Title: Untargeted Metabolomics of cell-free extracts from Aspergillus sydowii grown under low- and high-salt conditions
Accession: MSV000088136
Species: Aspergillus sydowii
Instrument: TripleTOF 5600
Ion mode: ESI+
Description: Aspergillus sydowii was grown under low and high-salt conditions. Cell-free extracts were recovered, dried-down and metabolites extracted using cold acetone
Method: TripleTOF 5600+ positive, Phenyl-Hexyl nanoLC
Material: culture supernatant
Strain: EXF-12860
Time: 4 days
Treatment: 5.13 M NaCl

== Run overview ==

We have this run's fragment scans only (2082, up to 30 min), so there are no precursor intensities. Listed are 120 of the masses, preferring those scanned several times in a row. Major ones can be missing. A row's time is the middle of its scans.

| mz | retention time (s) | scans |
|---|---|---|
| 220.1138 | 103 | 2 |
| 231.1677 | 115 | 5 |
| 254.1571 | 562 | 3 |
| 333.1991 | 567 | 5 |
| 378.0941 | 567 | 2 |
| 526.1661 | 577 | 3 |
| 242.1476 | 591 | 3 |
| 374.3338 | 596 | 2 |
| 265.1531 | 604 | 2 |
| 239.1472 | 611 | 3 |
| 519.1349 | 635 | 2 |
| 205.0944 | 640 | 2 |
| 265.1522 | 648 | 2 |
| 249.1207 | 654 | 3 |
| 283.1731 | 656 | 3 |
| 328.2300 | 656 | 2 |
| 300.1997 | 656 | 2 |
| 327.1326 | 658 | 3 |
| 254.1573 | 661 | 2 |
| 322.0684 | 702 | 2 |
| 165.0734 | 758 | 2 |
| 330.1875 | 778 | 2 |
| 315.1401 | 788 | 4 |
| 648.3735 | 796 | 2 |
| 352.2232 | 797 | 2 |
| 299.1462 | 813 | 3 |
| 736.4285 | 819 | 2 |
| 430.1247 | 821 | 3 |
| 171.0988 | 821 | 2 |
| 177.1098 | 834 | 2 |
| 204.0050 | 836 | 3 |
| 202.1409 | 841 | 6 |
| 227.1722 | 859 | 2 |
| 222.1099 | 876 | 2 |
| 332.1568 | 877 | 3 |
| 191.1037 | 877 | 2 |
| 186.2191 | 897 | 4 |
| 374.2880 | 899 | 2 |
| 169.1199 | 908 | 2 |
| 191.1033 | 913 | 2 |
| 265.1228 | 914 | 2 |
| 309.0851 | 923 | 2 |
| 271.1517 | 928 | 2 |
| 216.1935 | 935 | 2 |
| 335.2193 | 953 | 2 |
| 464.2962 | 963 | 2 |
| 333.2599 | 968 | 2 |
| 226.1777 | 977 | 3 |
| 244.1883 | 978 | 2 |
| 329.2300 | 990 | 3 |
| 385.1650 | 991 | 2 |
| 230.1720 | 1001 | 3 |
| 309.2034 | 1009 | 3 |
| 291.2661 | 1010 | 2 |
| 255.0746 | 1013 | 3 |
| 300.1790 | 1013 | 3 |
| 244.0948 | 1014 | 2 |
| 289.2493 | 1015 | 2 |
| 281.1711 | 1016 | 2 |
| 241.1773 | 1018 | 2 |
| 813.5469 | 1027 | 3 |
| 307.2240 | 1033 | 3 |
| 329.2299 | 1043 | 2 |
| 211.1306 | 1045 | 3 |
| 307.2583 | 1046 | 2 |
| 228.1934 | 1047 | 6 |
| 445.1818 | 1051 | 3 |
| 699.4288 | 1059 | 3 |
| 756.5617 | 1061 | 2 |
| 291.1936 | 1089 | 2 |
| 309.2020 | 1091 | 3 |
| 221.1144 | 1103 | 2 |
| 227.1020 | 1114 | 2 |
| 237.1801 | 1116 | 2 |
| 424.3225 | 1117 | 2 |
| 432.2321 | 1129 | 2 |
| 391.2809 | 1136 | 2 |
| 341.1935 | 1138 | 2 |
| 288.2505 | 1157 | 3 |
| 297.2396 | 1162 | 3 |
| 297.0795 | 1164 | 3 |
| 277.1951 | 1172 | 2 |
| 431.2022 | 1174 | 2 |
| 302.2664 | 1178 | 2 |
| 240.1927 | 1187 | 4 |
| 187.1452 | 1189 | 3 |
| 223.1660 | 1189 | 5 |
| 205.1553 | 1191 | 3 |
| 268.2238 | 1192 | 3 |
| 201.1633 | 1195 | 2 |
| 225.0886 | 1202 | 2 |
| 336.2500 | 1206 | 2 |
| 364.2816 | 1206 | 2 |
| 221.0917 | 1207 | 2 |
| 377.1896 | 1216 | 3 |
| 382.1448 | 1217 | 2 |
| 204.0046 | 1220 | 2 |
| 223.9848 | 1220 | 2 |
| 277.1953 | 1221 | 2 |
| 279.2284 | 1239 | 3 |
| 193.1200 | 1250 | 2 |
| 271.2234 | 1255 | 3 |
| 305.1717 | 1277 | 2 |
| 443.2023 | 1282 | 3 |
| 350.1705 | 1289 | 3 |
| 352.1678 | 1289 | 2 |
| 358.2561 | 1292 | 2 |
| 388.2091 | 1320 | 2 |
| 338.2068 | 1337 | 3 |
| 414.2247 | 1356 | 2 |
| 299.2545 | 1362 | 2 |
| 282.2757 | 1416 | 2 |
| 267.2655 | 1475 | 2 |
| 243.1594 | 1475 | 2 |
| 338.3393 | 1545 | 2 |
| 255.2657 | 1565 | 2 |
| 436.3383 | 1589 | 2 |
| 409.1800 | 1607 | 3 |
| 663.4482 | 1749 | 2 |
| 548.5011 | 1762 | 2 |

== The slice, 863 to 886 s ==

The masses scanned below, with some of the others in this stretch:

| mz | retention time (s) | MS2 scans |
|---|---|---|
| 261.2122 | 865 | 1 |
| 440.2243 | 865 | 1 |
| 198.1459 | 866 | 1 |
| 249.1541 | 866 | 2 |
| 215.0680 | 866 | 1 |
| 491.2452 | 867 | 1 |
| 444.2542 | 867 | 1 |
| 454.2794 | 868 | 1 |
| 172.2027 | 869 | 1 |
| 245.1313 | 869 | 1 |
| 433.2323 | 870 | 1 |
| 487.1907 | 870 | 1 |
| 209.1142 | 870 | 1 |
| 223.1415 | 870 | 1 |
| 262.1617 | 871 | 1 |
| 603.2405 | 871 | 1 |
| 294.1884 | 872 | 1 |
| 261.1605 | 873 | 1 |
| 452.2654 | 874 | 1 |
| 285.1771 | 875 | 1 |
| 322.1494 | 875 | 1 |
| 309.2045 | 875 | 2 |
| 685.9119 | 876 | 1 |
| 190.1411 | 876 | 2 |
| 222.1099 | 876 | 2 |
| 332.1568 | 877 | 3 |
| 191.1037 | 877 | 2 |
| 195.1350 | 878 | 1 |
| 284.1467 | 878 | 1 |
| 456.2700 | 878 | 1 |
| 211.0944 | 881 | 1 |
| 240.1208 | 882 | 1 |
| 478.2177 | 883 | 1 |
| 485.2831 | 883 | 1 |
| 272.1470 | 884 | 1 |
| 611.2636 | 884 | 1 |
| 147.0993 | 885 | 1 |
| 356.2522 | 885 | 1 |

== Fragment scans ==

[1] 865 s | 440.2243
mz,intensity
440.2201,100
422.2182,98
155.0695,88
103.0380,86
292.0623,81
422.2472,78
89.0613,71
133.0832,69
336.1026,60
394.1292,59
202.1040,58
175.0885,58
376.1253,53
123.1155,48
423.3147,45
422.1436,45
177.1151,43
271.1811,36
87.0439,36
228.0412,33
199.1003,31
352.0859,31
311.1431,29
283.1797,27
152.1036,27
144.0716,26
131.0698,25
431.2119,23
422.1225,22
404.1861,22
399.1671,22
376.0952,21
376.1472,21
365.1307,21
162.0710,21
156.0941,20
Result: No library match. No formula scored well. Losses from the precursor: H2O to 422.2182. By mass alone: 103.0380 C4H7O3+, 87.0439 C4H7O2+.

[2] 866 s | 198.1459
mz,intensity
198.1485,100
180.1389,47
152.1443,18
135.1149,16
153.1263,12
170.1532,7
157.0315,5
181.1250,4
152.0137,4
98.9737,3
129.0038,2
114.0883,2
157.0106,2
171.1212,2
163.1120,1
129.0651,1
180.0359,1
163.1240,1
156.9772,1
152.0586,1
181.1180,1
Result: Tentative composition C11H20NO2+. A better scan would help confirm this. Estimated probability 0.90.
Assigned peaks:
153.1263: C10H17O+ (CH3NO lost)
170.1532: C10H20NO+ (CO lost)
180.1389: C11H18NO+ (H2O lost)
198.1485: C11H20NO2+ precursor

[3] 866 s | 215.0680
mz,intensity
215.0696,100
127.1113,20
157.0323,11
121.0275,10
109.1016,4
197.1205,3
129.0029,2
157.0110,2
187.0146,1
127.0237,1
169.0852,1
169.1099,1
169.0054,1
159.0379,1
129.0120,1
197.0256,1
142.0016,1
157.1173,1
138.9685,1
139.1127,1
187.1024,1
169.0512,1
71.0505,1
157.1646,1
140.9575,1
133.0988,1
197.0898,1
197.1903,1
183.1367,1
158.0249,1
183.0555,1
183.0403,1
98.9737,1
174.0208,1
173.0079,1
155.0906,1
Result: Tentative composition C13H11O3+. A better scan would help confirm this.

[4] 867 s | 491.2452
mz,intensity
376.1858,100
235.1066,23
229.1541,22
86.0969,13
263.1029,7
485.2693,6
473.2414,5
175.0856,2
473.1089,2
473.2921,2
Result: C24H35N4O7+; most likely C24H34N4O7 as [M+H]+. No structure assigned. Estimated probability 0.83.
Assigned peaks:
86.0969: C5H12N+
229.1541: C11H21N2O3+
235.1066: C12H15N2O3+
263.1029: C13H15N2O4+
376.1858: C19H26N3O5+
473.2414: C24H33N4O6+ (H2O lost)
Ranked candidates for C24H34N4O7 [M+H]+:
CC(C)CC(NC(=O)C(Cc1ccccc1)NC(=O)C(N)CC(=O)O)C(=O)N1CCCC1C(=O)O (in silico): 7%
CCC(C)C(NC(=O)C(Cc1ccccc1)NC(=O)C(N)CC(=O)O)C(=O)N1CCCC1C(=O)O (in silico): 6%
none of these: 87%

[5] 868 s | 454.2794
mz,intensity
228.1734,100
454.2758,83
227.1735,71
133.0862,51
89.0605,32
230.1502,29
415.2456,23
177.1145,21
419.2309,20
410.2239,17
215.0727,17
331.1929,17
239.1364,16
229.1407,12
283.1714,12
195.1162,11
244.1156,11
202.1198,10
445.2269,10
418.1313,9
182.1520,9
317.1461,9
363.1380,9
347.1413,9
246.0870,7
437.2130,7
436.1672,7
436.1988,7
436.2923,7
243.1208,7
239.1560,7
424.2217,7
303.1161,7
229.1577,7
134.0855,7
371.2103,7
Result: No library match. No formula scored well. By mass alone: 133.0862 C6H13O3+, 89.0605 C4H9O2+. Often a marker: 133.0862 (polyethylene glycol unit), 89.0605 (polyethylene glycol unit); isomers are possible.

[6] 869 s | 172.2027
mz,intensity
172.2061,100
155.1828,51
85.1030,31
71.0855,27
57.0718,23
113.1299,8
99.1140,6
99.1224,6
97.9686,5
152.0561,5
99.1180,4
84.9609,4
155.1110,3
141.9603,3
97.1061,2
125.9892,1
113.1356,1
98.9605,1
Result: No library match. No formula scored well. Losses from the precursor: C3H9N to 113.1299.

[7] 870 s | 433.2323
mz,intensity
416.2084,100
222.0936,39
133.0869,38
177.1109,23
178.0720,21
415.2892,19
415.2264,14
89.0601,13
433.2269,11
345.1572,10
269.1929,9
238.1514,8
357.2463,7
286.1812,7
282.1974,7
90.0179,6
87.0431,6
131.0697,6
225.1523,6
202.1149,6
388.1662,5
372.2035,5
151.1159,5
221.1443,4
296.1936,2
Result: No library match. No formula scored well. Losses from the precursor: NH3 to 416.2084, H2O to 415.2264. By mass alone: 89.0601 C4H9O2+, 87.0431 C4H7O2+.

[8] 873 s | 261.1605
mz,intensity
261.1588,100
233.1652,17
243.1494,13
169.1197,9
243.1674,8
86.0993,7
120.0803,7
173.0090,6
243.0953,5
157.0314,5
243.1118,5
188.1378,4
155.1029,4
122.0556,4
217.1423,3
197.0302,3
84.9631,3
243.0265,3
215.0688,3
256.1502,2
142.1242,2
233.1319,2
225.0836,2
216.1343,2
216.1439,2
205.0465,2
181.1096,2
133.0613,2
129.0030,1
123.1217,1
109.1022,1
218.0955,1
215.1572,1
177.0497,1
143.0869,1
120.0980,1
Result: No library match. No formula scored well. Losses from the precursor: C2H4 to 233.1319. By mass alone: 120.0803 C8H10N+. Often a marker: 120.0803 (phenylalanine immonium); isomers are possible.

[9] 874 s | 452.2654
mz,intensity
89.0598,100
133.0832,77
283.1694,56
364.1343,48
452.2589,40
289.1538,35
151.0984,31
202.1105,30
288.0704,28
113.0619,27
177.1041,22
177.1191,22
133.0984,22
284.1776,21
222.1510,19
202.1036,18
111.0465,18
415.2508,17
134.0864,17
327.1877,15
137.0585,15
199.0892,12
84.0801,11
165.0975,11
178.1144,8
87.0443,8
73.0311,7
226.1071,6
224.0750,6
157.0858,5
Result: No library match. No formula scored well. By mass alone: 89.0598 C4H9O2+, 87.0443 C4H7O2+, 84.0801 C5H10N+. Often a marker: 89.0598 (polyethylene glycol unit); isomers are possible.

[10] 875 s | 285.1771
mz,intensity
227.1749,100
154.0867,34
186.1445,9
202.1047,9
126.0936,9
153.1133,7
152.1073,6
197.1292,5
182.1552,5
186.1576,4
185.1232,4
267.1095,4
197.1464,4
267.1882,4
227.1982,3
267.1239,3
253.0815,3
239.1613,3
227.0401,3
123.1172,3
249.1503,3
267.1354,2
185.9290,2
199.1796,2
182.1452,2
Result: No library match. Tentative formulas, best first: C14H25N2O4+, score 0.11.

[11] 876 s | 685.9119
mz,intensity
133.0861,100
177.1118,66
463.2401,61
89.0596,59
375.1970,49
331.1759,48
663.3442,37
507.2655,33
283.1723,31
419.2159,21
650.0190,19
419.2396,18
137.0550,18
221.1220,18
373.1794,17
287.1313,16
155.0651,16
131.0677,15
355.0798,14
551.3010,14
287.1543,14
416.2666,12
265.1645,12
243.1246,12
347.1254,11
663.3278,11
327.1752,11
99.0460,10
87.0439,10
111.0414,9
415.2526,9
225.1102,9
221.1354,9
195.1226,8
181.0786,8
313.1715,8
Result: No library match. No formula scored well. By mass alone: 133.0861 C6H13O3+, 89.0596 C4H9O2+, 87.0439 C4H7O2+. Often a marker: 133.0861 (polyethylene glycol unit), 89.0596 (polyethylene glycol unit); isomers are possible.

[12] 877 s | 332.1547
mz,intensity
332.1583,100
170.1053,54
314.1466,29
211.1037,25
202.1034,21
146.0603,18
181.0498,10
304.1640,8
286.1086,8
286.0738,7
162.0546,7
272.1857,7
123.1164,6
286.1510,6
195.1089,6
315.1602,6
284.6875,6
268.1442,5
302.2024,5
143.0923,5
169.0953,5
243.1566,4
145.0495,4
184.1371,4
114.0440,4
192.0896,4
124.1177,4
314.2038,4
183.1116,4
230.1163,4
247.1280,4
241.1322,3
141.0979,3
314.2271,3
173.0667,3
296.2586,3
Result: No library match. No formula scored well. Losses from the precursor: H2O to 314.1466, CH2O2 to 286.1510, C6H10O5 to 170.1053. By mass alone: 123.1164 C9H15+.

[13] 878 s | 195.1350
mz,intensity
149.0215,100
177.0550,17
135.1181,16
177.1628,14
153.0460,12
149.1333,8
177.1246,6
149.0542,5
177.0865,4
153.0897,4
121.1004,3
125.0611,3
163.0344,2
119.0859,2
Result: Tentative composition C12H19O2+. This spectrum alone may not be enough to confirm it.

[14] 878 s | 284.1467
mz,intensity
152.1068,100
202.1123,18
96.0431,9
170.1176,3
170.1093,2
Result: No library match. Tentative formulas, best first: C14H22NO5+, score 0.43. Losses from the precursor: C5H8O4 to 152.1068.

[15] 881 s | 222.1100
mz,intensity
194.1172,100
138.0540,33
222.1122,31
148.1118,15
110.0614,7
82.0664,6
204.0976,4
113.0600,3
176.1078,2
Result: C12H16NO3+; most likely C12H15NO3 as [M+H]+. No structure assigned. Estimated probability 0.78.
Assigned peaks:
138.0540: C7H8NO2+ (C5H8O lost)
148.1118: C10H14N+ (C2H2O3 lost)
194.1172: C11H16NO2+ (CO lost)
222.1122: C12H16NO3+ precursor
Ranked candidates for C12H15NO3 [M+H]+:
CCC(C)C1C(=O)OCc2ccc(C=O)n21: 42%
Cc1ccc(C=O)n1C1C(=O)OC(C)C1C (in silico): 3%
none of these: 55%

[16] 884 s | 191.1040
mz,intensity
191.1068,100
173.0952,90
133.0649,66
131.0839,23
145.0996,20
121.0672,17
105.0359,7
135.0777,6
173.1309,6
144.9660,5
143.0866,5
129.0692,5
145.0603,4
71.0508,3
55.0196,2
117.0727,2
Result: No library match. Tentative formulas, best first: C12H15O2+, score 0.89. Under C12H15O2+: assigned ions: 173.0952 C12H13O+, 133.0649 C9H9O+, 129.0692 C10H9+. Losses from the precursor: H2O to 173.0952, CH2O2 to 145.0996, C2H4O2 to 131.0839.

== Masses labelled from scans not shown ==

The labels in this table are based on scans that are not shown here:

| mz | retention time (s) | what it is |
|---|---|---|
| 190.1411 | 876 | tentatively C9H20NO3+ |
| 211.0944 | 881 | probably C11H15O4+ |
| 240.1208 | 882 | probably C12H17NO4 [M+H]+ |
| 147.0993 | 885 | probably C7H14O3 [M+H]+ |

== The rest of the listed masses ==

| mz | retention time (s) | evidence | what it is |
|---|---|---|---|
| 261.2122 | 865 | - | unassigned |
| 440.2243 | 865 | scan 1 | unassigned |
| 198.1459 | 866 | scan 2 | tentatively C11H20NO2+ |
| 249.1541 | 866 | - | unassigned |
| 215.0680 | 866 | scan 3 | tentatively C13H11O3+ |
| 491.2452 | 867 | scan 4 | probably C24H34N4O7 [M+H]+ |
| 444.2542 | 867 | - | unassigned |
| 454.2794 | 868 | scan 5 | unassigned |
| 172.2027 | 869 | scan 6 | unassigned |
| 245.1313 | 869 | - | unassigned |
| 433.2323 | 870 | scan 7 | unassigned |
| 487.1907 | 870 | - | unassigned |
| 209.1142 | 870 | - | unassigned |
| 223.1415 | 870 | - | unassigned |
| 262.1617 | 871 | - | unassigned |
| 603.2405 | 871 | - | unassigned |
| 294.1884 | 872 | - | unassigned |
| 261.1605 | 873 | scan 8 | unassigned |
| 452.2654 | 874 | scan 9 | unassigned |
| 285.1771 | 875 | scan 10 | unassigned |
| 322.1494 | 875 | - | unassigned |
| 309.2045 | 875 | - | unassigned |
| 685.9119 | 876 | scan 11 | unassigned |
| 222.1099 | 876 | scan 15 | probably C12H15NO3 [M+H]+ |
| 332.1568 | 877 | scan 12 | unassigned |
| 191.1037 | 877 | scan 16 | unassigned |
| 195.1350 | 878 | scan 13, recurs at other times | tentatively C12H19O2+ (perhaps background, or a peak's tail) |
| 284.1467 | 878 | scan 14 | unassigned |
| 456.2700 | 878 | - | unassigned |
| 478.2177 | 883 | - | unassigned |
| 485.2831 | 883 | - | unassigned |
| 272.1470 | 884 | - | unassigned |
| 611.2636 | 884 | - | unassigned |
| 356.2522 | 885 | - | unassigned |